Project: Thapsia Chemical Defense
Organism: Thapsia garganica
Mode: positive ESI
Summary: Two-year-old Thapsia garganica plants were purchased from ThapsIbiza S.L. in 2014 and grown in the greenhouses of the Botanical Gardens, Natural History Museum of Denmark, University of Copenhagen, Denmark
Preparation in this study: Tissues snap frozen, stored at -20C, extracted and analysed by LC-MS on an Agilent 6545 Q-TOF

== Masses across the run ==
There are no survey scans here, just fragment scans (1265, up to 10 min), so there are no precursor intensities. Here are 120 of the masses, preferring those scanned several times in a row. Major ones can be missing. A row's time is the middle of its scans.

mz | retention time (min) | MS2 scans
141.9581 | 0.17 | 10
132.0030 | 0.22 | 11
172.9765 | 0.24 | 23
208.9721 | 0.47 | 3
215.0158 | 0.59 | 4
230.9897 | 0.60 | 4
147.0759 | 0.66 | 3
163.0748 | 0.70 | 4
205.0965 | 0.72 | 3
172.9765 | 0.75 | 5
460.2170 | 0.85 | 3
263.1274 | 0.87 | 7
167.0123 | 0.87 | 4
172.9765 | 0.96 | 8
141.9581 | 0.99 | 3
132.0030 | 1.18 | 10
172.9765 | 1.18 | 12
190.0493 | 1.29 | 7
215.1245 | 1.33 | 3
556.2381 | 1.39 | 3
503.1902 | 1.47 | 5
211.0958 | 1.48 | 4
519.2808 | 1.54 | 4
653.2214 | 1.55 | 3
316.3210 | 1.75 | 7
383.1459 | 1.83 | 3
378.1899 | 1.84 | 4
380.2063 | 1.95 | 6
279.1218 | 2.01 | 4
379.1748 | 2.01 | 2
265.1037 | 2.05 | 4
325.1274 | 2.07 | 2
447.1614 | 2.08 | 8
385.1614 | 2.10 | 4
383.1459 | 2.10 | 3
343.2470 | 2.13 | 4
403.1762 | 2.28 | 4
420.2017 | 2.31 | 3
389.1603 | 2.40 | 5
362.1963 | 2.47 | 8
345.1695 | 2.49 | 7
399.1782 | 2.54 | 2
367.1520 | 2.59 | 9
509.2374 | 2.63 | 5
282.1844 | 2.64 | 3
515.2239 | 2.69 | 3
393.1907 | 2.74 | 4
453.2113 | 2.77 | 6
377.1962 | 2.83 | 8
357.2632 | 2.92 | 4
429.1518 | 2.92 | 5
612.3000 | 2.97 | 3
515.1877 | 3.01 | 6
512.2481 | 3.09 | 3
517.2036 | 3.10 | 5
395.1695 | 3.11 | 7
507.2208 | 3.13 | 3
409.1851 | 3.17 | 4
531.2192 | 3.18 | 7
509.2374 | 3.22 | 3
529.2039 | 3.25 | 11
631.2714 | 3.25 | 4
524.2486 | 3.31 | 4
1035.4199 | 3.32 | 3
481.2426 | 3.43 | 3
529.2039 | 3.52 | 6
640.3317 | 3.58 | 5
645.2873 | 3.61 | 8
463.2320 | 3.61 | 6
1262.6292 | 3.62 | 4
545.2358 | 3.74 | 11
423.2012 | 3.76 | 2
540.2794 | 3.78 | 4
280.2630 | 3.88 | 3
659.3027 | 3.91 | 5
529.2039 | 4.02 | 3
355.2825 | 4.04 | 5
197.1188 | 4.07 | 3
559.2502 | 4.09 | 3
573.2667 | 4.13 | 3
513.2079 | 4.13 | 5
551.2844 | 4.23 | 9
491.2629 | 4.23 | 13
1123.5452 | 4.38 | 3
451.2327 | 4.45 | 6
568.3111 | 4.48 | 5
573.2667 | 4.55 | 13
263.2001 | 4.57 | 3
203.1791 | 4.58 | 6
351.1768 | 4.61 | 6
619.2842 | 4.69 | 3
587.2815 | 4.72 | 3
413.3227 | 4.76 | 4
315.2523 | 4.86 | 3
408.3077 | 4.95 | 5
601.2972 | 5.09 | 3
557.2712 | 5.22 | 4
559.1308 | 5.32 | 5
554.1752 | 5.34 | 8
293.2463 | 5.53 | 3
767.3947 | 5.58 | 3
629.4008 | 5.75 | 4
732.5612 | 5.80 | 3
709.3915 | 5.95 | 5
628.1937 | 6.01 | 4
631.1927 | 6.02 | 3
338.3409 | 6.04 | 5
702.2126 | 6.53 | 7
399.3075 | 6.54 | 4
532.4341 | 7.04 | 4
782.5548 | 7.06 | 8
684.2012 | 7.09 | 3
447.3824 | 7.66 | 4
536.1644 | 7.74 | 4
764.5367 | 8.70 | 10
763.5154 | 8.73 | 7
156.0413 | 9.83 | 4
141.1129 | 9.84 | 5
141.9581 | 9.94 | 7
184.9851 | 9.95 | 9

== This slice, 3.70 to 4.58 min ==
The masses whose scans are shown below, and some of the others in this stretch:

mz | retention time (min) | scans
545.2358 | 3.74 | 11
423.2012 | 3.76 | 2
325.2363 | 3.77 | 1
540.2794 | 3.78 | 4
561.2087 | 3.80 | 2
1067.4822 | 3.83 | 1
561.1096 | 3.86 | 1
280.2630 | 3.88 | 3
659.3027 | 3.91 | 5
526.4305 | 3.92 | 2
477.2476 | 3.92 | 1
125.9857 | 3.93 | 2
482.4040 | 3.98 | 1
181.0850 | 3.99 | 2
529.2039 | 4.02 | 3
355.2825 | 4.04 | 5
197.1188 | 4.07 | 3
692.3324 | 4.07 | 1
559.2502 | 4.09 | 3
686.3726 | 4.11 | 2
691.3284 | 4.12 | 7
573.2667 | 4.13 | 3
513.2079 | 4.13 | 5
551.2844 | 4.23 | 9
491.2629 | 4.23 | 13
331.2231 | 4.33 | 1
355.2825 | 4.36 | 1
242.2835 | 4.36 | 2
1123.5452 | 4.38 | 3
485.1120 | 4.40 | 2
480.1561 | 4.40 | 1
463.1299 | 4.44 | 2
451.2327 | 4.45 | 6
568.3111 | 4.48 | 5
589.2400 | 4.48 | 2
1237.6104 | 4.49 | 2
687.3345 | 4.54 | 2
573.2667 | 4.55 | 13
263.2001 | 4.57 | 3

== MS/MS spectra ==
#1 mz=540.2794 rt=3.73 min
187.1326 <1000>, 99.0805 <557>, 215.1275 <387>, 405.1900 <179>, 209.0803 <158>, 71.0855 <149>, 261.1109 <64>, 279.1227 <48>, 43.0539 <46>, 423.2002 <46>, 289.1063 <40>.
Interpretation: C27H42NO10+; most likely C27H38O10 as [M+NH4]+. No structure assigned. (p = 0.89). Class: Benzodioxoles.
Chance of each structure for C27H38O10 [M+NH4]+:
Neohelmanthicin C, CC=C(C)C(=O)OC(c1cc(OC)c2c(c1)OCO2)C(C)OC(=O)C(C)(O)C(C)OC(=O)CCCCC 0.48
none of these 0.52
Peak formulas, by exact mass:
43.0539 = C3H7+
71.0855 = C5H11+
99.0805 = C6H11O+
187.1326 = C10H19O3+
209.0803 = C11H13O4+
215.1275 = C11H19O4+
261.1109 = C15H17O4+
279.1227 = C15H19O5+
289.1063 = C16H17O5+
405.1900 = C22H29O7+
423.2002 = C22H31O8+

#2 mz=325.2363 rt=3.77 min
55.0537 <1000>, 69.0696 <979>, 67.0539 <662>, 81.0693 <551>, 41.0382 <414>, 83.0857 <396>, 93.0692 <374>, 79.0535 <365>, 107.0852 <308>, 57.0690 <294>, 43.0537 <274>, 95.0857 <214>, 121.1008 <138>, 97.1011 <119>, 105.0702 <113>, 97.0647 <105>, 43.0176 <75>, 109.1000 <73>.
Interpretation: Ion formula C19H33O4+; adduct and structure open. (p = 0.99).
Peak formulas, by exact mass:
41.0382 = C3H5+
43.0176 = C2H3O+
43.0537 = C3H7+
55.0537 = C4H7+
57.0690 = C4H9+
67.0539 = C5H7+
69.0696 = C5H9+
79.0535 = C6H7+
81.0693 = C6H9+
83.0857 = C6H11+
93.0692 = C7H9+
95.0857 = C7H11+
97.0647 = C6H9O+
97.1011 = C7H13+
105.0702 = C8H9+
107.0852 = C8H11+
109.1000 = C8H13+
121.1008 = C9H13+

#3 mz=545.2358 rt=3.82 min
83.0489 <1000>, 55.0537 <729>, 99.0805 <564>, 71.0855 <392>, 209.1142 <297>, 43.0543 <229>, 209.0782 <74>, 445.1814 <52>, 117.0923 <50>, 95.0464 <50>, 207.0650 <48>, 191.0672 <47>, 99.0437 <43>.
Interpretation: Appears at about the same time as scan 1, and together they fit one molecule, C27H38O10, as [M+NH4]+ there and [M+Na]+ here. Tentatively Neohelmanthicin C, CC=C(C)C(=O)OC(c1cc(OC)c2c(c1)OCO2)C(C)OC(=O)C(C)(O)C(C)OC(=O)CCCCC (C27H38O10, [M+Na]+). (p = 0.57).
Chance of each structure for C27H38O10 [M+Na]+:
Neohelmanthicin C, CC=C(C)C(=O)OC(c1cc(OC)c2c(c1)OCO2)C(C)OC(=O)C(C)(O)C(C)OC(=O)CCCCC 0.57
none of these 0.43
Peak formulas, by exact mass:
43.0543 = C3H7+
55.0537 = C4H7+
71.0855 = C5H11+
83.0489 = C5H7O+
95.0464 = C4H8NaO+
99.0437 = C5H7O2+
99.0805 = C6H11O+
191.0672 = C9H12NaO3+
207.0650 = C11H11O4+
209.0782 = C9H14NaO4+
209.1142 = C10H18NaO3+

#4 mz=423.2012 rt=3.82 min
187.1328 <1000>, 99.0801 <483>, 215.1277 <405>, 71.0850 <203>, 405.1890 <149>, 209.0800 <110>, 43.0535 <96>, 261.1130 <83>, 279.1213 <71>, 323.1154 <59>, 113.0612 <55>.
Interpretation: Ion formula probably C22H31O8+. A better scan would help confirm this. (p = 0.79).
Peak formulas, by exact mass:
43.0535 = C3H7+
71.0850 = C5H11+
99.0801 = C6H11O+
187.1328 = C10H19O3+
209.0800 = C11H13O4+
215.1277 = C11H19O4+
279.1213 = C15H19O5+
405.1890 = C22H29O7+ (H2O lost)

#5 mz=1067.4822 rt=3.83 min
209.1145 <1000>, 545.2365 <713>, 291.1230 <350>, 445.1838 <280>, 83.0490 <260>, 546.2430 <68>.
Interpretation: Comes out with scan 1, and the two masses fit one molecule, C27H38O10, as [M+NH4]+ there and [2M+Na]+ here. The ion is then C54H76NaO20+.
Peak formulas, by exact mass:
83.0490 = C5H7O+
209.1145 = C10H18NaO3+
291.1230 = C16H19O5+

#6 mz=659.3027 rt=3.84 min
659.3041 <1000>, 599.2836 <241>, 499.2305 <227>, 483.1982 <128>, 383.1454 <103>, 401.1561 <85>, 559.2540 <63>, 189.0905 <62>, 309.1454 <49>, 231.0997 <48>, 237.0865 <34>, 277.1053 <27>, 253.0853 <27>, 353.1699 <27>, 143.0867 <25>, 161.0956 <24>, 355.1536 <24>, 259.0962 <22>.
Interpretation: C33H48NaO12+; most likely C33H48O12 as [M+Na]+. No structure assigned. (p = 0.94). Class: Carboxylic acids and derivatives.
Chance of each structure for C33H48O12 [M+Na]+:
CC=C(C)C(=O)OC1C(C)=C2C(C1OC(=O)CCCCCCC)C(C)(OC(C)=O)CC(OC(=O)CC)C1(O)C2OC(=O)C1(C)O 0.07
CC=C(C)C(=O)OC1C(C)=C2C(C1OC(=O)CCCCC)C(C)(OC(C)=O)CC(OC(=O)C(C)CC)C1(O)C2OC(=O)C1(C)O (in silico) 0.07
CC=C(C)C(=O)OC1C(C)=C2C(C1OC(=O)CCCCC)C(C)(OC(C)=O)CC(OC(=O)CCC)C1(O)C2OC2OCOC21C 0.04
none of these 0.82
Peak formulas, by exact mass:
161.0956 = C11H13O+
189.0905 = C12H13O2+
237.0865 = C14H14NaO2+
253.0853 = C16H13O3+
259.0962 = C15H15O4+
353.1699 = C20H26NaO4+
355.1536 = C21H23O5+
483.1982 = C25H32NaO8+
559.2540 = C30H39O10+
659.3041 = C33H48NaO12+ precursor

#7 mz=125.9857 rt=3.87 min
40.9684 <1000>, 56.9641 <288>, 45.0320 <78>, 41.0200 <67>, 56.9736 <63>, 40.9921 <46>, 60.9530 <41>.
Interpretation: Likely inorganic or metal-containing ion. A better scan would help confirm this. (p = 0.54)

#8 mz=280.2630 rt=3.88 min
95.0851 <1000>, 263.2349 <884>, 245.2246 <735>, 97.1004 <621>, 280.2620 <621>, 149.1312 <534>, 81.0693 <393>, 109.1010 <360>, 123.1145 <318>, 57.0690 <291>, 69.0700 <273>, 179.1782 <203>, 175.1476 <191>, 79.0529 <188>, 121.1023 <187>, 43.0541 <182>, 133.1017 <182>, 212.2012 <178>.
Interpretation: Probably FA 18:2 amide, C18H33NO, as [M+H]+. (p = 0.75).
Peak formulas, by exact mass:
43.0541 = C3H7+
57.0690 = C4H9+
69.0700 = C5H9+
79.0529 = C6H7+
81.0693 = C6H9+
95.0851 = C7H11+
97.1004 = C7H13+
109.1010 = C8H13+
133.1017 = C10H13+
149.1312 = C11H17+
179.1782 = C13H23+
212.2012 = C13H26NO+ (C5H8 lost)
245.2246 = C18H29+ (H2O + NH3 lost)
263.2349 = C18H31O+ (NH3 lost)
280.2620 = C18H34NO+ precursor

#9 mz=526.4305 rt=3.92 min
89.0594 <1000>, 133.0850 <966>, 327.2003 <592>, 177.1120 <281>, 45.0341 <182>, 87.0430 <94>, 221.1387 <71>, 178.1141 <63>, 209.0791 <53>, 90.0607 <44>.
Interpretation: C27H60NO8+; most likely C27H56O8 as [M+NH4]+. No structure assigned. (p = 0.97). Class: Organooxygen compounds.
Chance of each structure for C27H56O8 [M+NH4]+:
CCCCCCCCCCCCCOCCOCCOCCOCCOCCOCCOCCO 0.19
CCCCCCCCCCCC(C)OCCOCCOCCOCCOCCOCCOCCO (in silico) 0.10
none of these 0.71
Peak formulas, by exact mass:
45.0341 = C2H5O+
87.0430 = C4H7O2+
327.2003 = C14H31O8+

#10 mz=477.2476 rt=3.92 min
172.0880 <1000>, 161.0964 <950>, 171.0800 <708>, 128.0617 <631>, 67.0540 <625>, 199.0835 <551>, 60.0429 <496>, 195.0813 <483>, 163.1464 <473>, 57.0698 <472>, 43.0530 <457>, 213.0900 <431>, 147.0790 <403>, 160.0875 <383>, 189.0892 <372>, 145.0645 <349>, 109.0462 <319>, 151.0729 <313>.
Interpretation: C26H37O8+; most likely C26H36O8 as [M+H]+. No structure assigned. A better scan would help confirm this. (p = 0.71).
Peak formulas, by exact mass:
43.0530 = C3H7+
57.0698 = C4H9+
67.0540 = C5H7+
128.0617 = C10H8+•
145.0645 = C10H9O+
147.0790 = C10H11O+
160.0875 = C11H12O+•
161.0964 = C11H13O+
163.1464 = C12H19+
171.0800 = C12H11O+
172.0880 = C12H12O+•
189.0892 = C12H13O2+
213.0900 = C14H13O2+

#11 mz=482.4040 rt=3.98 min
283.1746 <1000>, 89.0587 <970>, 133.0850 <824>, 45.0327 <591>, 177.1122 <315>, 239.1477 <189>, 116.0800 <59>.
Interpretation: C25H56NO7+; most likely C25H52O7 as [M+NH4]+. No structure assigned. (p = 0.85). Class: Organooxygen compounds.
Chance of each structure for C25H52O7 [M+NH4]+:
CCCCCCCCCCCCCOCCOCCOCCOCCOCCOCCO 0.12
CCCCCCCCCCCC(C)OCCOCCOCCOCCOCCOCCO (in silico) 0.07
none of these 0.81
Peak formulas, by exact mass:
45.0327 = C2H5O+
239.1477 = C10H23O6+
283.1746 = C12H27O7+

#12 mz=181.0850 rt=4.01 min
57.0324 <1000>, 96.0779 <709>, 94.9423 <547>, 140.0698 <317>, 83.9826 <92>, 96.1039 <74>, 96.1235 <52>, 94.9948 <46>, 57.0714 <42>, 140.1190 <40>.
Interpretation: C10H13O3+; most likely C10H12O3 as [M+H]+. No structure assigned.

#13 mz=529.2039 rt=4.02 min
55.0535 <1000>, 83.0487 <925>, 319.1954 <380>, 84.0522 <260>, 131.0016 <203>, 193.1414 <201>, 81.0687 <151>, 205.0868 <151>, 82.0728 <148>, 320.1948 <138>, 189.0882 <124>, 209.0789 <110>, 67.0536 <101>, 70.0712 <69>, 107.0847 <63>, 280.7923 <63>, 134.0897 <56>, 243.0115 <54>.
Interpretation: Ion formula probably C26H34NaO10+. (p = 0.74).
Peak formulas, by exact mass:
55.0535 = C4H7+
67.0536 = C5H7+
81.0687 = C6H9+
83.0487 = C5H7O+
107.0847 = C8H11+
189.0882 = C10H14NaO2+
193.1414 = C9H21O4+

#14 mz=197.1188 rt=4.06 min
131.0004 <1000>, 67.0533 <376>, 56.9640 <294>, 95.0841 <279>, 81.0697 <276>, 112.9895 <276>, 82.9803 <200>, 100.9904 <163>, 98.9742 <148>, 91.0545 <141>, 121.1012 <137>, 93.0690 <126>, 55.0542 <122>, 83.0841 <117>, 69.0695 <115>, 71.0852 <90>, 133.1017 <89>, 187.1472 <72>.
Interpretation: Ion formula probably C11H17O3+. The call may need more than this one scan. Much of the strong signal is not assigned to this ion.

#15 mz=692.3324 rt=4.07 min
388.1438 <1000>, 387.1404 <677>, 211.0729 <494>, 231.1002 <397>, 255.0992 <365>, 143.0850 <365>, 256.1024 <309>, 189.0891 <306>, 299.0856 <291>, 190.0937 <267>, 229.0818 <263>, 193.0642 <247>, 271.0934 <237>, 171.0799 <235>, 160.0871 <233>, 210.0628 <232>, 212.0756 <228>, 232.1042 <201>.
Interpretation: Ion formula probably C34H52NaO13+. The selected precursor is its M+1 isotope peak. (p = 0.80)

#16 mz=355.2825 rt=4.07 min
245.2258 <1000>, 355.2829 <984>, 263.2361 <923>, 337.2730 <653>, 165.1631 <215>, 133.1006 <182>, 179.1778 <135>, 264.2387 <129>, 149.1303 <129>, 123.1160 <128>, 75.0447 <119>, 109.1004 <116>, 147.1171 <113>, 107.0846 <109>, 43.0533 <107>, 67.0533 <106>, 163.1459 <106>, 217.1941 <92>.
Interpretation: Tentative: MG 18:2 (C21H38O4, [M+H]+). Class: monoacylglycerol.
Peak formulas, by exact mass:
107.0846 = C8H11+
109.1004 = C8H13+
123.1160 = C9H15+
133.1006 = C10H13+
147.1171 = C11H15+
165.1631 = C12H21+
179.1778 = C13H23+
245.2258 = C18H29+
263.2361 = C18H31O+ (C3H8O3 lost)
337.2730 = C21H37O3+ (H2O lost)
355.2829 = C21H39O4+ precursor

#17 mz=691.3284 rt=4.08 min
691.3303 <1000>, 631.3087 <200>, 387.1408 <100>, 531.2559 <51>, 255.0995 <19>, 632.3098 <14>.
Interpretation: Tentatively CC=C(C)C(=O)OC1C(C)=C2C(C1OC(=O)CCCCCCC)C(C)(OC(C)=O)CC(OC(=O)CCC)C(O)(C(C)(O)C(=O)O)C2O (C34H52O13, [M+Na]+). (p = 0.65).
Chance of each structure for C34H52O13 [M+Na]+:
CC=C(C)C(=O)OC1C(C)=C2C(C1OC(=O)CCCCCCC)C(C)(OC(C)=O)CC(OC(=O)CCC)C(O)(C(C)(O)C(=O)O)C2O 0.65
none of these 0.35

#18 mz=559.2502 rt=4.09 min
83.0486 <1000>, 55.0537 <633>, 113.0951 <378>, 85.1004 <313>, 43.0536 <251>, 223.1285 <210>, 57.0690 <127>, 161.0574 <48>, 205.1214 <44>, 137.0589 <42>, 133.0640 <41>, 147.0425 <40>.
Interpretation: Ion formula probably C28H40NaO10+. (p = 0.54).
Chance of each structure for C28H40O10 [M+Na]+:
CC=C(C)C(=O)OC(c1cc(OC)c2c(c1)OCO2)C(C)OC(=O)C(C)(O)C(C)OC(=O)CCCCCC (in silico) 0.12
none of these 0.88
Peak formulas, by exact mass:
43.0536 = C3H7+
55.0537 = C4H7+
57.0690 = C4H9+
83.0486 = C5H7O+
85.1004 = C6H13+
113.0951 = C7H13O+
133.0640 = C9H9O+
137.0589 = C8H9O2+
147.0425 = C9H7O2+
161.0574 = C8H10NaO2+
205.1214 = C13H17O2+
223.1285 = C11H20NaO3+

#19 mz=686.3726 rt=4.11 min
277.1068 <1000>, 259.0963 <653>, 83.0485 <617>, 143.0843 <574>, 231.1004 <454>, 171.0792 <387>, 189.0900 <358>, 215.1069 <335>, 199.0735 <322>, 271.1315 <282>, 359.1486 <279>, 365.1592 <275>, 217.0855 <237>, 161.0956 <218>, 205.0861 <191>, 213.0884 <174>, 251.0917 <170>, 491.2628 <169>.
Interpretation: Elutes with scan 17, and together they fit one molecule, C34H52O13, as [M+Na]+ there and [M+NH4]+ here. Tentatively CC=C(C)C(=O)OC1C(C)=C2C(C1OC(=O)CCCCCCC)C(C)(OC(C)=O)CC(OC(=O)CCC)C(O)(C(C)(O)C(=O)O)C2O or a related isomer (C34H52O13, [M+NH4]+). (p = 0.51). Class: Carboxylic acids and derivatives.
Chance of each structure for C34H52O13 [M+NH4]+:
CC=C(C)C(=O)OC1C(C)=C2C(C1OC(=O)CCCCCCC)C(C)(OC(C)=O)CC(OC(=O)CCC)C(O)(C(C)(O)C(=O)O)C2O 0.29
none of these 0.71
Peak formulas, by exact mass:
83.0485 = C5H7O+
143.0843 = C11H11+
161.0956 = C11H13O+
171.0792 = C12H11O+
189.0900 = C12H13O2+
199.0735 = C13H11O2+
205.0861 = C12H13O3+
215.1069 = C14H15O2+
217.0855 = C13H13O3+
231.1004 = C14H15O3+
251.0917 = C13H15O5+
259.0963 = C15H15O4+
271.1315 = C17H19O3+
277.1068 = C15H17O5+
359.1486 = C20H23O6+
365.1592 = C19H25O7+
491.2628 = C27H39O8+

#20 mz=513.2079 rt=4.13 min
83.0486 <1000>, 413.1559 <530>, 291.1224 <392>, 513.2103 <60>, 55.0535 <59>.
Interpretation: C26H34NaO9+; most likely C26H34O9 as [M+Na]+. No structure assigned. (p = 0.96). Class: Benzodioxoles.
Peak formulas, by exact mass:
55.0535 = C4H7+
83.0486 = C5H7O+
291.1224 = C16H19O5+
513.2103 = C26H34NaO9+ precursor

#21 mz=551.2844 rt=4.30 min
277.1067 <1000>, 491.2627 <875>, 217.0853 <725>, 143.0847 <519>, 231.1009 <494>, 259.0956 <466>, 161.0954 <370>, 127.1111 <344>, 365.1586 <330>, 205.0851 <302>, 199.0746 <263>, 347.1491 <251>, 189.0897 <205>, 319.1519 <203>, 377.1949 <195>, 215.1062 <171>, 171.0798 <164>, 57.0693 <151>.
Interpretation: Ion formula probably C29H43O10+. (p = 0.78).
Peak formulas, by exact mass:
57.0693 = C4H9+
127.1111 = C8H15O+
143.0847 = C11H11+
161.0954 = C11H13O+
171.0798 = C12H11O+
189.0897 = C12H13O2+
199.0746 = C13H11O2+
205.0851 = C12H13O3+
215.1062 = C14H15O2+
217.0853 = C13H13O3+
231.1009 = C14H15O3+
259.0956 = C15H15O4+
277.1067 = C15H17O5+
319.1519 = C18H23O5+
347.1491 = C19H23O6+
365.1586 = C19H25O7+
377.1949 = C21H29O6+
491.2627 = C27H39O8+ (C2H4O2 lost)

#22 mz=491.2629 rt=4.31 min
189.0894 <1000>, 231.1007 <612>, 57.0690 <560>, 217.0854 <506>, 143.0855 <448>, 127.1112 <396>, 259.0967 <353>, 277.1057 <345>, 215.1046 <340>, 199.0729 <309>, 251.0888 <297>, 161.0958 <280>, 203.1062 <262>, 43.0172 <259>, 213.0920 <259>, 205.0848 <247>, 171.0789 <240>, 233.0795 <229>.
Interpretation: C27H39O8+; most likely C27H38O8 as [M+H]+. No structure assigned. A better scan would help confirm this. (p = 0.76).
Peak formulas, by exact mass:
43.0172 = C2H3O+
57.0690 = C4H9+
127.1112 = C8H15O+
143.0855 = C11H11+
161.0958 = C11H13O+
171.0789 = C12H11O+
189.0894 = C12H13O2+
203.1062 = C13H15O2+
205.0848 = C12H13O3+
215.1046 = C14H15O2+
217.0854 = C13H13O3+
231.1007 = C14H15O3+
233.0795 = C13H13O4+
251.0888 = C13H15O5+
259.0967 = C15H15O4+
277.1057 = C15H17O5+

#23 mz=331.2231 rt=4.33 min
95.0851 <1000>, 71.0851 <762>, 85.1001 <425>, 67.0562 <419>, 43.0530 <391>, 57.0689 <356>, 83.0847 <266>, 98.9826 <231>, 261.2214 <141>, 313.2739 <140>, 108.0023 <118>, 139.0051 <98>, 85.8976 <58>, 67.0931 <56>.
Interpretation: Fragments with one fitting formula: 95.0851 C7H11+, 85.1001 C6H13+, 83.0847 C6H11+, 71.0851 C5H11+, 57.0689 C4H9+, 43.0530 C3H7+. Tentative formulas, best first: C19H32NaO3+ 0.18.

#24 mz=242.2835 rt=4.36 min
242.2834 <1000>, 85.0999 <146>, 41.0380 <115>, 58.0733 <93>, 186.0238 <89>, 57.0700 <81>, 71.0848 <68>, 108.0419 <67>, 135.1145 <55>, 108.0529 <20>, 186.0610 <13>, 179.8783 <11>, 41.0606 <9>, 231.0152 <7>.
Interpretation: Ion formula C16H36N+; adduct and structure open. (p = 0.99). Class: Organonitrogen compounds.
Peak formulas, by exact mass:
41.0380 = C3H5+
57.0700 = C4H9+
71.0848 = C5H11+
85.0999 = C6H13+
242.2834 = C16H36N+ precursor

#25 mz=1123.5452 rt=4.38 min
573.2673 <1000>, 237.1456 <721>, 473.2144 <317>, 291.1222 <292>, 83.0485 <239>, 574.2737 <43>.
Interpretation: Ion formula probably C58H84NaO20+. (p = 0.89). Class: Benzodioxoles.
Peak formulas, by exact mass:
83.0485 = C5H7O+
291.1222 = C16H19O5+

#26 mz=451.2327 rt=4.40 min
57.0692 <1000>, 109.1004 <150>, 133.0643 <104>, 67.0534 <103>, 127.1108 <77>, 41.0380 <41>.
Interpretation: Ion formula probably C24H35O8+. The call may need more than this one scan. (p = 0.62).
Peak formulas, by exact mass:
41.0380 = C3H5+
57.0692 = C4H9+
67.0534 = C5H7+
109.1004 = C8H13+
127.1108 = C8H15O+
133.0643 = C9H9O+

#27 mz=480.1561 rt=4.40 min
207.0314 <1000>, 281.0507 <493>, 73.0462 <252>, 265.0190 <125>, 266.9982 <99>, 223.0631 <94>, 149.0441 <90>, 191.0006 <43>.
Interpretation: Likely siloxane background ion. (p = 0.95)

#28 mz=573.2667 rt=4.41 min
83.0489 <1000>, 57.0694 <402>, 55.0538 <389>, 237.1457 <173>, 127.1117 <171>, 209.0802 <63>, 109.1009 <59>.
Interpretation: [M+Na]+ of C29H42O10, probably Neohelmanthicin B, CC=C(C)C(=O)OC(c1cc(OC)c2c(c1)OCO2)C(C)OC(=O)C(C)(O)C(C)OC(=O)CCCCCCC. (p = 0.77).
Chance of each structure for C29H42O10 [M+Na]+:
Neohelmanthicin B, CC=C(C)C(=O)OC(c1cc(OC)c2c(c1)OCO2)C(C)OC(=O)C(C)(O)C(C)OC(=O)CCCCCCC 0.77
none of these 0.23
Peak formulas, by exact mass:
55.0538 = C4H7+
57.0694 = C4H9+
83.0489 = C5H7O+ (*C(=O)C(C)=CC)
109.1009 = C8H13+
127.1117 = C8H15O+ (*C(=O)CCCCCCC)
209.0802 = C11H13O4+

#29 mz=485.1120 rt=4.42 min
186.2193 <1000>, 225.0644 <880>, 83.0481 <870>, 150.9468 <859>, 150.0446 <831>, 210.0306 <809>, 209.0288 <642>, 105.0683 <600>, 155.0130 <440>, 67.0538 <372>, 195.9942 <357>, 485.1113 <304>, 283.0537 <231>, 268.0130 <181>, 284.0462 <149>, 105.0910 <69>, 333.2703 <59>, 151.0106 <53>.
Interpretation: Ion formula probably C23H21F3N2NaO3S+. Another ion of the same compound would help confirm this. (p = 0.80).
Peak formulas, by exact mass:
67.0538 = C5H7+
83.0481 = C5H7O+
105.0683 = C8H9+
105.0910 = C5H13O2+
209.0288 = C8H5F3N2Na+
485.1113 = C23H21F3N2NaO3S+ precursor

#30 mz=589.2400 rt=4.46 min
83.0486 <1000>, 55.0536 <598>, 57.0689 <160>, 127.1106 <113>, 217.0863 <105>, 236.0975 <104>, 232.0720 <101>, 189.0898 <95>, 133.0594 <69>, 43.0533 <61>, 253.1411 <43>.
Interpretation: Elutes with scan 28, and the two masses fit one molecule, C29H42O10, as [M+Na]+ there and [M+K]+ here. So this ion is probably C29H42KO10+.
Peak formulas, by exact mass:
43.0533 = C3H7+
55.0536 = C4H7+
57.0689 = C4H9+
83.0486 = C5H7O+
127.1106 = C8H15O+
189.0898 = C12H13O2+
217.0863 = C13H13O3+
232.0720 = C13H12O4+•
253.1411 = C14H21O4+

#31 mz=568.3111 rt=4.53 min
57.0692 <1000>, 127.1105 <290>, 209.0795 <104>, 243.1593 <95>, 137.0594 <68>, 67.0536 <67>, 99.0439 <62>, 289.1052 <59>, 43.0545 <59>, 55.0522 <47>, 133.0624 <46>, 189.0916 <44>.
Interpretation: Comes out with scan 28, and together they fit one molecule, C29H42O10, as [M+Na]+ there and [M+NH4]+ here. So this ion is probably C29H46NO10+.
Chance of each structure for C29H42O10 [M+NH4]+:
Neohelmanthicin B, CC=C(C)C(=O)OC(c1cc(OC)c2c(c1)OCO2)C(C)OC(=O)C(C)(O)C(C)OC(=O)CCCCCCC 0.35
none of these 0.65
Peak formulas, by exact mass:
43.0545 = C3H7+
57.0692 = C4H9+
67.0536 = C5H7+
99.0439 = C5H7O2+
127.1105 = C8H15O+
137.0594 = C8H9O2+
209.0795 = C11H13O4+
243.1593 = C13H23O4+
289.1052 = C16H17O5+

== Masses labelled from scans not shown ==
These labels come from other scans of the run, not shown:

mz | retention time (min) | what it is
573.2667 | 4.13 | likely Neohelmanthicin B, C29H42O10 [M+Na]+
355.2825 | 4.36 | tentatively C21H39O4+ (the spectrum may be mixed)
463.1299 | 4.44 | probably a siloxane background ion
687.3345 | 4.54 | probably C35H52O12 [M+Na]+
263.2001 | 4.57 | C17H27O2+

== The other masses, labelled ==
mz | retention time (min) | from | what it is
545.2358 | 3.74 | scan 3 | tentatively Neohelmanthicin C, C27H38O10 [M+Na]+
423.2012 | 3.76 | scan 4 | tentatively C22H31O8+
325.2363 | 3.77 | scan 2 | C19H33O4+
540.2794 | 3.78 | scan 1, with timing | probably [M+NH4]+ of the molecule that gives 545.2358 (tentatively Neohelmanthicin C)
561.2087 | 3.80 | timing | probably [M+K]+ of the molecule that gives 545.2358 (tentatively Neohelmanthicin C)
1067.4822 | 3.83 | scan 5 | C54H76NaO20+
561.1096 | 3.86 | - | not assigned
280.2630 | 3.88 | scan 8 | likely FA 18:2 amide, C18H33NO [M+H]+
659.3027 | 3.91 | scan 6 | probably C33H48O12 [M+Na]+
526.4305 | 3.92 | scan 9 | probably C27H56O8 [M+NH4]+
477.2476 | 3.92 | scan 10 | probably C26H36O8 [M+H]+
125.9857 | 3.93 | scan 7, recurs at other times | probably an inorganic or metal-containing ion (perhaps background, or a peak's tail)
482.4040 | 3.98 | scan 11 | probably C25H52O7 [M+NH4]+
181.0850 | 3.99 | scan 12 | probably C10H12O3 [M+H]+
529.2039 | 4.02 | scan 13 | tentatively C26H34NaO10+
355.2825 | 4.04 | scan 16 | tentatively MG 18:2 or an isomer, C21H38O4 [M+H]+
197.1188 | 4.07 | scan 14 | tentatively C11H17O3+ (the spectrum may be mixed)
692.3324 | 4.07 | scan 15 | perhaps an isotope peak of C34H52NaO13+
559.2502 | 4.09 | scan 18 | tentatively C28H40NaO10+
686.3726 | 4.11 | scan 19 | tentatively CC=C(C)C(=O)OC1C(C)=C2C(C1OC(=O)CCCCCCC)C(C)(OC(C)=O)CC(OC(=O)CCC)C(O)(C(C)(O)C(=O)O)C2O or an isomer, C34H52O13 [M+NH4]+
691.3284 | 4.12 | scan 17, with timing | probably [M+Na]+ of the molecule that gives 686.3726 (C34H52O13)
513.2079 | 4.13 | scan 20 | probably C26H34O9 [M+Na]+
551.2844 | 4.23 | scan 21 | tentatively C29H43O10+
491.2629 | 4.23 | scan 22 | probably C27H38O8 [M+H]+
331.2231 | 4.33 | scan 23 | not assigned
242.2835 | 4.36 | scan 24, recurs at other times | C16H36N+ (perhaps background, or a peak's tail)
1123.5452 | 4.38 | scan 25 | tentatively C58H84NaO20+
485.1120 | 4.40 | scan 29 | tentatively C23H21F3N2NaO3S+
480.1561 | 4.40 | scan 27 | probably a siloxane background ion
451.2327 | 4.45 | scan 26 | tentatively C24H35O8+
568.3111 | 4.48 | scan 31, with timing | probably [M+NH4]+ of the molecule that gives 573.2667 (likely Neohelmanthicin B)
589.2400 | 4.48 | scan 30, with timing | probably [M+K]+ of the molecule that gives 573.2667 (likely Neohelmanthicin B)
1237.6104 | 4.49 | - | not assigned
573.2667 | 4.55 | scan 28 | likely Neohelmanthicin B, C29H42O10 [M+Na]+

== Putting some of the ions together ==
- At 3.74 min, 3 masses probably come from one molecule, tentatively Neohelmanthicin C (C27H38O10): 545.2358 [M+Na]+, 540.2794 [M+NH4]+ and 561.2087 [M+K]+.
- At 4.11 min, 2 masses probably come from one molecule, tentatively CC=C(C)C(=O)OC1C(C)=C2C(C1OC(=O)CCCCCCC)C(C)(OC(C)=O)CC(OC(=O)CCC)C(O)(C(C)(O)C(=O)O)C2O or an isomer (C34H52O13): 686.3726 [M+NH4]+ and 691.3284 [M+Na]+.
- At 4.55 min, 3 masses probably come from one molecule, likely Neohelmanthicin B (C29H42O10): 573.2667 [M+Na]+, 568.3111 [M+NH4]+ and 589.2400 [M+K]+.